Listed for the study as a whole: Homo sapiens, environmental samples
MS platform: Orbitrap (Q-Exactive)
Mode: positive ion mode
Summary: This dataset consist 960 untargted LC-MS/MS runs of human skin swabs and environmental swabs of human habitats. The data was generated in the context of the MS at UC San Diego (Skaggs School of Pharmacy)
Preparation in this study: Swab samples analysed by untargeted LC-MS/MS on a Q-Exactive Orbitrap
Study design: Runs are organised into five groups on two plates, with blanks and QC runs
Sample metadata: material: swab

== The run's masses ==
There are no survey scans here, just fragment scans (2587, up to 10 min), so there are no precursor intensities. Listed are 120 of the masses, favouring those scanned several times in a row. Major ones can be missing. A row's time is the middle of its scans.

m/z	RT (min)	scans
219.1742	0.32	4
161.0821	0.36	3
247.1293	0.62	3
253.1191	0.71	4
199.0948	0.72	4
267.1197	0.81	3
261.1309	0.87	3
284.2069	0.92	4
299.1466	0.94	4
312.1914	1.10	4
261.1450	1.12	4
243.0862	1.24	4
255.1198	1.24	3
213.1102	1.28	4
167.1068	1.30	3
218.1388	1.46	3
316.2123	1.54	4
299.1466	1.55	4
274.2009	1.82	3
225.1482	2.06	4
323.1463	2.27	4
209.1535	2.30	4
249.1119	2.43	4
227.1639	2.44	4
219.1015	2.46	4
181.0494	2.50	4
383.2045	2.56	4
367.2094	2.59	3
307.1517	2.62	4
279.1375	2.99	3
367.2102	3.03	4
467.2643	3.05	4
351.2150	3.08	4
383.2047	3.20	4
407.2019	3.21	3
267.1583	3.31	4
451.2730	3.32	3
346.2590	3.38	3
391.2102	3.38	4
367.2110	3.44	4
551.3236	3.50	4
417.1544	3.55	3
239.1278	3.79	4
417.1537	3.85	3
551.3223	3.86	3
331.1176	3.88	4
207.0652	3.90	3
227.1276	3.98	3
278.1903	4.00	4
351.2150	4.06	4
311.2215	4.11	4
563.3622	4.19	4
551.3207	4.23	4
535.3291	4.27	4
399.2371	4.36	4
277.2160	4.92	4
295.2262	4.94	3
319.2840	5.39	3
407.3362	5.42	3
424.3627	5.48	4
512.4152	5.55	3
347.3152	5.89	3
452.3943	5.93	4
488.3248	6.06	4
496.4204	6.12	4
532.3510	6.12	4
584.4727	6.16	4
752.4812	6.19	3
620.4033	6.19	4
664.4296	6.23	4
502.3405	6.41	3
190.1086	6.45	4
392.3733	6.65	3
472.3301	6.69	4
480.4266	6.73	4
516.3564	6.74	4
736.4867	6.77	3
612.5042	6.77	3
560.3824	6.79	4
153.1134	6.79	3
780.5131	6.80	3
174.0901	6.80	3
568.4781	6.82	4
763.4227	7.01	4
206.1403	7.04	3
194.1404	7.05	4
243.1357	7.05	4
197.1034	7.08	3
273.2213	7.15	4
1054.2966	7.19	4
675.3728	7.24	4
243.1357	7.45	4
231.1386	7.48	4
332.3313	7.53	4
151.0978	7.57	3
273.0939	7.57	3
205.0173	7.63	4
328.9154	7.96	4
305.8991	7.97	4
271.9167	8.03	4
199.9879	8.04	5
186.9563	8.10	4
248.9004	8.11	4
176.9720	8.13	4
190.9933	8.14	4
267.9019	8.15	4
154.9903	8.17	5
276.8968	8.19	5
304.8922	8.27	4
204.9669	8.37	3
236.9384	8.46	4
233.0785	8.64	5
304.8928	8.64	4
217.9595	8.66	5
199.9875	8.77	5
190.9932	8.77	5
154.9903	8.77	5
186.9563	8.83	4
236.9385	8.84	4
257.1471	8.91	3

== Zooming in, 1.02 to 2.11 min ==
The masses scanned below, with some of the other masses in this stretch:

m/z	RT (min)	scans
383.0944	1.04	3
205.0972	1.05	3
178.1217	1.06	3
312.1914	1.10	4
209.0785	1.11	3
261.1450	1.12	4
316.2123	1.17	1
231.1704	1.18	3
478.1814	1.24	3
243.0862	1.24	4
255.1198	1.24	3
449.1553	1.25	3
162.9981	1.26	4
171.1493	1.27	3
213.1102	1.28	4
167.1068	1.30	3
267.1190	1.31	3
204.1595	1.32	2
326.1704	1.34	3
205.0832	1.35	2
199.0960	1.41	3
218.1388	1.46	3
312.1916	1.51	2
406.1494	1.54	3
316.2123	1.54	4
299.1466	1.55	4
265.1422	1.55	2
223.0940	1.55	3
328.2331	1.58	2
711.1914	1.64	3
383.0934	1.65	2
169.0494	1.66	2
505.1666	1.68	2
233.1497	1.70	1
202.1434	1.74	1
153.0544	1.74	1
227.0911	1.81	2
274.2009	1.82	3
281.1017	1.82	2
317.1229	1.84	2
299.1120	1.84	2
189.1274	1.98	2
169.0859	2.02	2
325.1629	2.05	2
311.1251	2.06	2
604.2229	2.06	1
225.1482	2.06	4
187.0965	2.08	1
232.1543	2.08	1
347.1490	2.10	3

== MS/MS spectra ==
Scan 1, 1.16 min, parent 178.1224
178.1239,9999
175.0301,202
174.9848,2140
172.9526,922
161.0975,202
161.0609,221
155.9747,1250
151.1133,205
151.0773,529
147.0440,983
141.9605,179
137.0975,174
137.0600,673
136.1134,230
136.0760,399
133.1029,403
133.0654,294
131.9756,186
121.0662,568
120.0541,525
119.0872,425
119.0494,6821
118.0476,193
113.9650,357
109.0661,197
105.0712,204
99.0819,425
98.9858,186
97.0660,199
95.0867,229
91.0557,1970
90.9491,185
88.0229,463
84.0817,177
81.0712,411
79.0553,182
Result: Ion formula C11H16NO+; adduct and structure open.

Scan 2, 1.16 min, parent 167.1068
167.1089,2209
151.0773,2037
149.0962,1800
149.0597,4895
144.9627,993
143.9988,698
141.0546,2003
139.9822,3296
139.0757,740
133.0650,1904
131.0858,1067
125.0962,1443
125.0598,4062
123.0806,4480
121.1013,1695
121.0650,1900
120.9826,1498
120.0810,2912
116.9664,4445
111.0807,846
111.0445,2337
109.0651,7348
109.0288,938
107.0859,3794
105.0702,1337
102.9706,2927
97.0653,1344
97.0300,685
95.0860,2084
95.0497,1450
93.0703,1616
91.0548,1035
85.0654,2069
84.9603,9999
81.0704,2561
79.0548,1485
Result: Mass differences fit C3H6 to 125.0598, C2H6O to 121.0650, C4H8 to 111.0445, C2H4O2 to 107.0859. Low-mass fragments fit 149.0962 C10H13O+, 125.0598 C7H9O2+, 123.0806 C8H11O+, 121.1013 C9H13+, 121.0650 C8H9O+, 120.0810 C8H10N+, 111.0807 C7H11O+, 111.0445 C6H7O2+, 109.0651 C7H9O+, 109.0288 C6H5O2+, 107.0859 C8H11+, 105.0702 C8H9+, 97.0653 C6H9O+, 95.0860 C7H11+, 95.0497 C6H7O+, 93.0703 C7H9+, 91.0548 C7H7+, 85.0654 C5H9O+, 81.0704 C6H9+, 79.0548 C6H7+. Commonly read as 120.0810 (phenylalanine immonium), though other structures fit.

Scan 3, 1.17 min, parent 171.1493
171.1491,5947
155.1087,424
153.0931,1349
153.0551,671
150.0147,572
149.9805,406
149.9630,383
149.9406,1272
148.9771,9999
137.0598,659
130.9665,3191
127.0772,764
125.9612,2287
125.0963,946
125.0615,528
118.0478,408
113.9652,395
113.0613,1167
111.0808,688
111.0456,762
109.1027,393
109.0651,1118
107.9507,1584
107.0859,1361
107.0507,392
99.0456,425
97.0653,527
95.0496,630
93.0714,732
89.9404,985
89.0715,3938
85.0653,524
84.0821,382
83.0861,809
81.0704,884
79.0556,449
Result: Ion formula probably C9H19N2O+. Some main peaks are unassigned, so the spectrum may be mixed.

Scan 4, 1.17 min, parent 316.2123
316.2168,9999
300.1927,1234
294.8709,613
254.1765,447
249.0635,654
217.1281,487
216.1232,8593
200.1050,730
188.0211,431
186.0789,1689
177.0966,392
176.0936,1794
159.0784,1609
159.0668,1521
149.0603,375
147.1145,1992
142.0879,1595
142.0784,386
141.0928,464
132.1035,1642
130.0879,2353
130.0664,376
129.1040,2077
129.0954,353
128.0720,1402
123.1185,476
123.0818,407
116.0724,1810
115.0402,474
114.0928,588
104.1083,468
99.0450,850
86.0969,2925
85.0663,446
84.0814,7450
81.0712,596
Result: Low-mass fragments fit 159.0668 C8H7N4+, 86.0969 C5H12N+, 84.0814 C5H10N+. Commonly read as 86.0969 (leucine or isoleucine immonium), 84.0814 (lysine or pipecolate immonium), though other structures fit. Candidate ion formulas, none certain: C16H30NO5+ 0.23.

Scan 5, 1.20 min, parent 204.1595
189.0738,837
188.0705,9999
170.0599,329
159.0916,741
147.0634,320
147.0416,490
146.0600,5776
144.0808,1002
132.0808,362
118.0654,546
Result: Ion formula probably C10H22NO3+. A better scan would help confirm this. Some main peaks are unassigned, so the spectrum may be mixed.

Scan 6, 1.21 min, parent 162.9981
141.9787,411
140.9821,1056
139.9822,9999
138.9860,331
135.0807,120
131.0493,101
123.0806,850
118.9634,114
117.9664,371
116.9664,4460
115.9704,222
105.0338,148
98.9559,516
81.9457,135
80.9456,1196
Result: Reads as inorganic or metal-containing ion.

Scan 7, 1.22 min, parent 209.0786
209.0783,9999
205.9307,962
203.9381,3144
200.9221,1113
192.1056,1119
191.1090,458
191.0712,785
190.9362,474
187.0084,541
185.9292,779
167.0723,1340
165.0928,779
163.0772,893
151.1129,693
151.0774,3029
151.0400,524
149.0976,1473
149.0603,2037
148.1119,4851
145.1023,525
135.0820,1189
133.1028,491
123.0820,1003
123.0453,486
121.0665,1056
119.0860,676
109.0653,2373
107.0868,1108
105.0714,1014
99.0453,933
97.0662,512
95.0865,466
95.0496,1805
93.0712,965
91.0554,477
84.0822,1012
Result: Low-mass fragments fit 109.0653 C7H9O+, 95.0496 C6H7O+.

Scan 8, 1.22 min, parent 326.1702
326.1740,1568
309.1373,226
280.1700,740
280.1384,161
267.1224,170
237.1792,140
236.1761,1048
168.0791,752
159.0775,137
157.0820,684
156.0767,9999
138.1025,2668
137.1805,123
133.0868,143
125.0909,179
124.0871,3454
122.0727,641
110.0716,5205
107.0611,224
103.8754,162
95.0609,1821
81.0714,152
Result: C15H24N3O5+; most likely C15H23N3O5 as [M+H]+. No structure assigned. Likely class: Carboxylic acids and derivatives.
Chance of each structure for C15H23N3O5 [M+H]+:
- O=C(O)CCCCCCCC(=O)NC(Cc1cnc[nH]1)C(=O)O (in silico), p=13%
- other, p=87%
Peaks:
- m/z 95.0609 C5H7N2+
- m/z 110.0716 C5H8N3+
- m/z 124.0871 C6H10N3+
- m/z 138.1025 C7H12N3+
- m/z 156.0767 C6H10N3O2+
- m/z 236.1761 C13H22N3O+ (C2H2O4 lost)
- m/z 326.1740 precursor

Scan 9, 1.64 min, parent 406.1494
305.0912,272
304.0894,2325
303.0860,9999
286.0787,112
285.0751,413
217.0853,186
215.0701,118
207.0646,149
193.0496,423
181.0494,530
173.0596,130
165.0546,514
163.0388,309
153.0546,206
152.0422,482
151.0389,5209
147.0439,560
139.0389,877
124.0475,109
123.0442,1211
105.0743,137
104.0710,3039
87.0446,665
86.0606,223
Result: C20H24NO8+; most likely C20H23NO8 as [M+H]+. No structure assigned. Likely class: Flavonoids.
Chance of each structure for C20H23NO8 [M+H]+:
- O=C(O)CCCNCc1c(O)cc(O)c2c1OC(c1ccc(O)c(O)c1)C(O)C2 (in silico), p=20%
- other, p=80%
Peaks:
- m/z 87.0446 C4H7O2+
- m/z 104.0710 C4H10NO2+
- m/z 123.0442 C7H7O2+
- m/z 139.0389 C7H7O3+
- m/z 147.0439 C9H7O2+
- m/z 151.0389 C8H7O3+
- m/z 165.0546 C9H9O3+
- m/z 181.0494 C9H9O4+
- m/z 193.0496 C10H9O4+
- m/z 285.0751 C16H13O5+
- m/z 303.0860 C16H15O6+

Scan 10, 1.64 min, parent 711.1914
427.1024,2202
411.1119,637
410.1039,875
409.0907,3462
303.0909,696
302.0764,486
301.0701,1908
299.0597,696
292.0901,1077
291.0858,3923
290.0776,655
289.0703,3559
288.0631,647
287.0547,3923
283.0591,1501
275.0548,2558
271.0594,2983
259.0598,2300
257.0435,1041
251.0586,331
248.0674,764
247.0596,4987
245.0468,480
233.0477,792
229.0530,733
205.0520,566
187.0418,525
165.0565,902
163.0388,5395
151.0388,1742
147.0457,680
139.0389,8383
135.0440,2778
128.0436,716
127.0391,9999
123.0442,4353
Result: C35H35O16+; most likely C35H34O16 as [M+H]+. No structure assigned.
Chance of each structure for C35H34O16 [M+H]+:
- Oc1cc(O)c2c(c1)OC(c1ccc(O)c(O)c1)C(OC1OCC(O)C(O)C1O)C2c1c(O)cc(O)c2c1OC(c1ccc(O)c(O)c1)C(O)C2 (in silico), p=16%
- Oc1cc(O)c2c(c1)OC(c1ccc(O)c(O)c1)C(O)C2c1c(OC2OCC(O)C(O)C2O)cc(O)c2c1OC(c1ccc(O)c(O)c1)C(O)C2, p=6%
- other, p=78%
Peaks:
- m/z 123.0442 C7H7O2+
- m/z 127.0391 C6H7O3+
- m/z 135.0440 C8H7O2+
- m/z 139.0389 C7H7O3+
- m/z 151.0388 C8H7O3+
- m/z 163.0388 C9H7O3+
- m/z 247.0596 C13H11O5+
- m/z 257.0435 C14H9O5+
- m/z 259.0598 C14H11O5+
- m/z 271.0594 C15H11O5+
- m/z 275.0548 C14H11O6+
- m/z 283.0591 C16H11O5+
- m/z 287.0547 C15H11O6+
- m/z 289.0703 C15H13O6+
- m/z 291.0858 C15H15O6+
- m/z 299.0597 C9H15O11+
- m/z 301.0701 C16H13O6+
- m/z 409.0907 C22H17O8+
- m/z 411.1119 C15H23O13+
- m/z 427.1024 C22H19O9+

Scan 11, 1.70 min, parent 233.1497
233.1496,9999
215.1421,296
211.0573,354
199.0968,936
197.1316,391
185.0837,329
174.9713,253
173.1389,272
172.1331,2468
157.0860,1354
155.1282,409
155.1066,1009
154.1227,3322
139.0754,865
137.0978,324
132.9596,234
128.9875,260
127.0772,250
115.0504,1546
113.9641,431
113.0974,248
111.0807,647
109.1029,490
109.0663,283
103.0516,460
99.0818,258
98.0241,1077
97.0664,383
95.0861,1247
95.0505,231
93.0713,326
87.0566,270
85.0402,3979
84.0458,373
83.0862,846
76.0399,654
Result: Ion formula C10H21N2O4+; adduct and structure open.
Peaks:
- m/z 76.0399 C2H6NO2+
- m/z 83.0862 C6H11+
- m/z 85.0402 C3H5N2O+
- m/z 95.0861 C7H11+
- m/z 98.0241 C4H4NO2+
- m/z 111.0807 C7H11O+
- m/z 115.0504 C4H7N2O2+
- m/z 139.0754 C8H11O2+
- m/z 154.1227 C9H16NO+ (CH5NO3 lost)
- m/z 155.1066 C9H15O2+ (CH6N2O2 lost)
- m/z 157.0860 C8H13O3+ (C2H8N2O lost)
- m/z 172.1331 C9H18NO2+ (CH3NO2 lost)
- m/z 233.1496 precursor

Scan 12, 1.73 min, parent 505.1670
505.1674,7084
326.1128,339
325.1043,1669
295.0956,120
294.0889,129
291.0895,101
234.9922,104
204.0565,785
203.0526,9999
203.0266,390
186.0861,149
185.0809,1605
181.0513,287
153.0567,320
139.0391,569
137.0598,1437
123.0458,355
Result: Level 3: C23H30O11 | [M+Na]+ | Hovetrichoside A or isomer | COc1cc(C(CO)C(OC2OC(CO)C(O)C(O)C2O)c2ccc(O)c(OC)c2)ccc1O.
Peaks:
- m/z 137.0598 C8H9O2+
- m/z 203.0526 C6H12NaO6+
- m/z 295.0956 C16H16NaO4+
- m/z 325.1043 C17H18NaO5+
- m/z 505.1674 precursor

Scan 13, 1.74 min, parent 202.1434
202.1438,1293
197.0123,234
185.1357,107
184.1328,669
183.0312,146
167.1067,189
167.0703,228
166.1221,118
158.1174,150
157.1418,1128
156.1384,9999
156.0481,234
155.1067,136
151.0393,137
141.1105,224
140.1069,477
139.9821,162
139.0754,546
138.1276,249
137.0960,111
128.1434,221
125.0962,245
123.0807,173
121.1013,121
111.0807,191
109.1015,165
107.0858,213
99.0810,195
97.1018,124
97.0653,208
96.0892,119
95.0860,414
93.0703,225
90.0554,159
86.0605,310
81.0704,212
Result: C10H20NO3+; most likely C10H19NO3 as [M+H]+. No structure assigned.
Peaks:
- m/z 95.0860 C7H11+
- m/z 139.0754 C8H11O2+
- m/z 140.1069 C8H14NO+ (C2H6O2 lost)
- m/z 156.1384 C9H18NO+ (CH2O2 lost)
- m/z 184.1328 C10H18NO2+ (H2O lost)
- m/z 202.1438 precursor

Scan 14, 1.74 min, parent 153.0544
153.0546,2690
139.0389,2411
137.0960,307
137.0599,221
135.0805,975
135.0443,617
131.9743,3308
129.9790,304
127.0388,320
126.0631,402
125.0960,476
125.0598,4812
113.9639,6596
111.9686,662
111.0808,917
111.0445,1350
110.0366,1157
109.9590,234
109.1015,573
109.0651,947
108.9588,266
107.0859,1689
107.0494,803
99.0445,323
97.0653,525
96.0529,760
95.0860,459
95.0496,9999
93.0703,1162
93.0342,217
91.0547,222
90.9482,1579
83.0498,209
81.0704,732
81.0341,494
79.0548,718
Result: Ion formula C8H9O3+; adduct and structure open. May be an in-source fragment.
Peaks:
- m/z 79.0548 C6H7+ (C2H2O3 lost)
- m/z 81.0341 C5H5O+ (C3H4O2 lost)
- m/z 81.0704 C6H9+ (C2O3 lost)
- m/z 95.0496 C6H7O+ (C2H2O2 lost)
- m/z 97.0653 C6H9O+ (C2O2 lost)
- m/z 107.0494 C7H7O+ (CH2O2 lost)
- m/z 109.0651 C7H9O+ (CO2 lost)
- m/z 110.0366 C6H6O2+•
- m/z 111.0445 C6H7O2+ (C2H2O lost)
- m/z 125.0598 C7H9O2+ (CO lost)
- m/z 135.0443 C8H7O2+ (H2O lost)
- m/z 139.0389 C7H7O3+ (CH2 lost)
- m/z 153.0546 precursor

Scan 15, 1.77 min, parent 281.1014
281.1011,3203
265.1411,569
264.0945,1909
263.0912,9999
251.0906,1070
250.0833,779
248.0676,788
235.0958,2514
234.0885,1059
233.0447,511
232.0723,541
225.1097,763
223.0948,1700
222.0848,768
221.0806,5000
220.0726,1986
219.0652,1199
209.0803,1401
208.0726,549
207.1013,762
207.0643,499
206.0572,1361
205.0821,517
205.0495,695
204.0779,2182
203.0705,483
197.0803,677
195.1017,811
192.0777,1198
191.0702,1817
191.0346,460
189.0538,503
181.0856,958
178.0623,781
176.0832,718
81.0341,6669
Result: Ion formula C14H17O6+; adduct and structure open.
Peaks:
- m/z 81.0341 C5H5O+
- m/z 181.0856 C10H13O3+
- m/z 189.0538 C11H9O3+ (C3H8O3 lost)
- m/z 191.0346 C10H7O4+ (C4H10O2 lost)
- m/z 191.0702 C11H11O3+ (C3H6O3 lost)
- m/z 192.0777 C11H12O3+•
- m/z 195.1017 C11H15O3+ (C3H2O3 lost)
- m/z 197.0803 C10H13O4+ (C4H4O2 lost)
- m/z 203.0705 C12H11O3+ (C2H6O3 lost)
- m/z 204.0779 C12H12O3+•
- m/z 205.0495 C11H9O4+ (C3H8O2 lost)
- m/z 206.0572 C11H10O4+•
- m/z 207.1013 C12H15O3+ (C2H2O3 lost)
- m/z 209.0803 C11H13O4+ (C3H4O2 lost)
- m/z 219.0652 C12H11O4+ (C2H6O2 lost)
- m/z 220.0726 C12H12O4+•
- m/z 221.0806 C12H13O4+ (C2H4O2 lost)
- m/z 233.0447 C12H9O5+
- m/z 234.0885 C13H14O4+•
- m/z 235.0958 C13H15O4+ (CH2O2 lost)
- m/z 251.0906 C13H15O5+ (CH2O lost)
- m/z 263.0912 C14H15O5+ (H2O lost)
- m/z 281.1011 precursor

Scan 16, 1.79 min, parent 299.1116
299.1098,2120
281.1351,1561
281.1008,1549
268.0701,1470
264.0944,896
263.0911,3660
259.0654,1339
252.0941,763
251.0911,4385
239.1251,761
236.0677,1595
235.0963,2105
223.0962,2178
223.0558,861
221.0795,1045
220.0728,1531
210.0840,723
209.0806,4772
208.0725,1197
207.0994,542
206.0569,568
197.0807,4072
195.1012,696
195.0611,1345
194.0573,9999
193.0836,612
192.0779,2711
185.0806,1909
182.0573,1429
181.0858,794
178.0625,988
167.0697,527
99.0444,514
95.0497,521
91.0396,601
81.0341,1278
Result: Ion formula C14H19O7+; adduct and structure open.
Peaks:
- m/z 81.0341 C5H5O+
- m/z 91.0396 C3H7O3+
- m/z 95.0497 C6H7O+
- m/z 99.0444 C5H7O2+
- m/z 167.0697 C9H11O3+
- m/z 181.0858 C10H13O3+
- m/z 182.0573 C9H10O4+•
- m/z 185.0806 C9H13O4+
- m/z 192.0779 C11H12O3+•
- m/z 194.0573 C10H10O4+•
- m/z 195.1012 C11H15O3+
- m/z 197.0807 C10H13O4+
- m/z 208.0725 C11H12O4+•
- m/z 209.0806 C11H13O4+ (C3H6O3 lost)
- m/z 220.0728 C12H12O4+•
- m/z 223.0962 C12H15O4+ (C2H4O3 lost)
- m/z 235.0963 C13H15O4+ (CH2O2 + H2O lost)
- m/z 236.0677 C12H12O5+•
- m/z 251.0911 C13H15O5+ (CH4O2 lost)
- m/z 263.0911 C14H15O5+ (2 H2O lost)
- m/z 299.1098 precursor

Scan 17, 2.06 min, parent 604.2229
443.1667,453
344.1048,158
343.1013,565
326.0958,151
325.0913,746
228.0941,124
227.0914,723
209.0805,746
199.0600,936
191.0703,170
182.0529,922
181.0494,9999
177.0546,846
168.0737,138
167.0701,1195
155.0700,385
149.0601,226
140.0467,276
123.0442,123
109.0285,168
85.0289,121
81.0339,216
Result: C26H38NO15+; most likely C26H34O15 as [M+NH4]+. No structure assigned. Likely class: Tannins.
Chance of each structure for C26H34O15 [M+NH4]+:
- COc1cc(C(=O)OCC2OC(OC(CO)C(O)c3cc(OC)c(O)c(OC)c3)C(O)C(O)C2O)cc(OC)c1O, p=45%
- COc1cc(C(=O)OCC2OC(Oc3c(OC)cc(C(O)C(O)CO)cc3OC)C(O)C(O)C2O)cc(OC)c1O (in silico), p=10%
- other, p=45%
Peaks:
- m/z 167.0701 C9H11O3+
- m/z 177.0546 C10H9O3+
- m/z 181.0494 C9H9O4+
- m/z 199.0600 C9H11O5+
- m/z 209.0805 C11H13O4+
- m/z 227.0914 C11H15O5+
- m/z 325.0913 C15H17O8+
- m/z 343.1013 C15H19O9+

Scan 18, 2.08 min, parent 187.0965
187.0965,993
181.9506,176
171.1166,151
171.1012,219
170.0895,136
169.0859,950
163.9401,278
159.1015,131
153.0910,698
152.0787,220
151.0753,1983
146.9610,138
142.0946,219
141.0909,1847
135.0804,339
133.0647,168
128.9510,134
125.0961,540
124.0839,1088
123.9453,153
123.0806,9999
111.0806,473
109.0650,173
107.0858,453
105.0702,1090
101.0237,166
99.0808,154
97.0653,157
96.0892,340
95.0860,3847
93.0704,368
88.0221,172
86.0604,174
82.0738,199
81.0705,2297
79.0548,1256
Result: Ion formula C9H15O4+; adduct and structure open.
Peaks:
- m/z 79.0548 C6H7+
- m/z 81.0705 C6H9+
- m/z 95.0860 C7H11+ (C2H4O4 lost)
- m/z 105.0702 C8H9+
- m/z 107.0858 C8H11+ (CH4O4 lost)
- m/z 111.0806 C7H11O+ (C2H4O3 lost)
- m/z 123.0806 C8H11O+ (CH2O2 + H2O lost)
- m/z 141.0909 C8H13O2+ (CH2O2 lost)
- m/z 151.0753 C9H11O2+ (2 H2O lost)
- m/z 169.0859 C9H13O3+ (H2O lost)
- m/z 187.0965 precursor

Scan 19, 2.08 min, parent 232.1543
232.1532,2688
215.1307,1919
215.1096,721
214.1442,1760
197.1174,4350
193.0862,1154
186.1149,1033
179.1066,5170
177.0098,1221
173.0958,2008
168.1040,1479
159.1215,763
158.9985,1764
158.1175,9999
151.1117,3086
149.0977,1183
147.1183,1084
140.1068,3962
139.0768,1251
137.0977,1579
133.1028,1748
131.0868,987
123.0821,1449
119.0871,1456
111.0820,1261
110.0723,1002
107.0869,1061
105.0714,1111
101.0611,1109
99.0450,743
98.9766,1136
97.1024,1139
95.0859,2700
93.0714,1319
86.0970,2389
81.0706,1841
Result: Ion formula C11H22NO4+; adduct and structure open.
Peaks:
- m/z 81.0706 C6H9+
- m/z 86.0970 C5H12N+
- m/z 95.0859 C7H11+
- m/z 99.0450 C5H7O2+
- m/z 140.1068 C8H14NO+ (C3H8O3 lost)
- m/z 151.1117 C10H15O+
- m/z 158.1175 C8H16NO2+ (C3H6O2 lost)
- m/z 179.1066 C11H15O2+ (2 H2O + NH3 lost)
- m/z 197.1174 C11H17O3+ (H2O + NH3 lost)
- m/z 214.1442 C11H20NO3+ (H2O lost)
- m/z 232.1532 precursor

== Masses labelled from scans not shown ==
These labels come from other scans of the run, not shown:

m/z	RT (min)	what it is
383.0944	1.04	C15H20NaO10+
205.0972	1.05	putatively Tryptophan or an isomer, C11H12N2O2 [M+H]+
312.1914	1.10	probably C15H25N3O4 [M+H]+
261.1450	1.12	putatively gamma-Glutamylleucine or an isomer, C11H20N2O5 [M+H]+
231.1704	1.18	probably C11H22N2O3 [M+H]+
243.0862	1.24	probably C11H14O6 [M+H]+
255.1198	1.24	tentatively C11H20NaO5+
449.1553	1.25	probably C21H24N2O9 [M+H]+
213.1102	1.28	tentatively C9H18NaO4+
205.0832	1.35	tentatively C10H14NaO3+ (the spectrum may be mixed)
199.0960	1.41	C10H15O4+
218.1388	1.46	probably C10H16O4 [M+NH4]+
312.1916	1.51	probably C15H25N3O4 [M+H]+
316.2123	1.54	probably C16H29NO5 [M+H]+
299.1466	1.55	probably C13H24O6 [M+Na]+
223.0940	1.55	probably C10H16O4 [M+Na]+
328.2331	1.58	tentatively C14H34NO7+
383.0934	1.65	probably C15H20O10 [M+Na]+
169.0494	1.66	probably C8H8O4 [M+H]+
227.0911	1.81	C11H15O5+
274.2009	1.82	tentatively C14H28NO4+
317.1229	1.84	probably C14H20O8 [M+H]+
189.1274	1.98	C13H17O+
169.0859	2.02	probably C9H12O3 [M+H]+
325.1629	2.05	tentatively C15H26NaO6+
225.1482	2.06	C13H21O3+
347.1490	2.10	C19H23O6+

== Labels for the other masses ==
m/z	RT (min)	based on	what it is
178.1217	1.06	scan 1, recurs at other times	probably C11H16NO+ (perhaps background, or a peak's tail)
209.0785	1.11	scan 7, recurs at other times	no label (perhaps background, or a peak's tail)
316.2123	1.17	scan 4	no label
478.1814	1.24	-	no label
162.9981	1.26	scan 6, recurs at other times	probably an inorganic or metal-containing ion (perhaps background, or a peak's tail)
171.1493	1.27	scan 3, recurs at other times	tentatively C9H19N2O+ (the spectrum may be mixed) (perhaps background, or a peak's tail)
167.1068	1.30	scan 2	no label
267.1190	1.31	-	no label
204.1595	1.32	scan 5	tentatively C10H22NO3+ (the spectrum may be mixed)
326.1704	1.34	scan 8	probably C15H23N3O5 [M+H]+
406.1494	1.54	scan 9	probably C20H23NO8 [M+H]+
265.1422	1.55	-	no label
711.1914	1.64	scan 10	probably C35H34O16 [M+H]+
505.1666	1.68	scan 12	tentatively Hovetrichoside A or an isomer, C23H30O11 [M+Na]+
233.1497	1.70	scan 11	C10H21N2O4+
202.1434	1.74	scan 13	probably C10H19NO3 [M+H]+
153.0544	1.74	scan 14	C8H9O3+
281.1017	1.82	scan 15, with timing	probably [M+H-2H2O]+ of the molecule that gives 317.1229 (C14H20O8)
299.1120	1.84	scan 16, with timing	probably [M+H-H2O]+ of the molecule that gives 317.1229 (C14H20O8)
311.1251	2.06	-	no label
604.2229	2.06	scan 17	probably C26H34O15 [M+NH4]+
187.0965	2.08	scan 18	C9H15O4+
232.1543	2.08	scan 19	C11H22NO4+

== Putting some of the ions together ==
- At 1.84 min, 3 masses probably come from one molecule, C14H20O8: 317.1229 [M+H]+, 299.1120 [M+H-H2O]+ and 281.1017 [M+H-2H2O]+.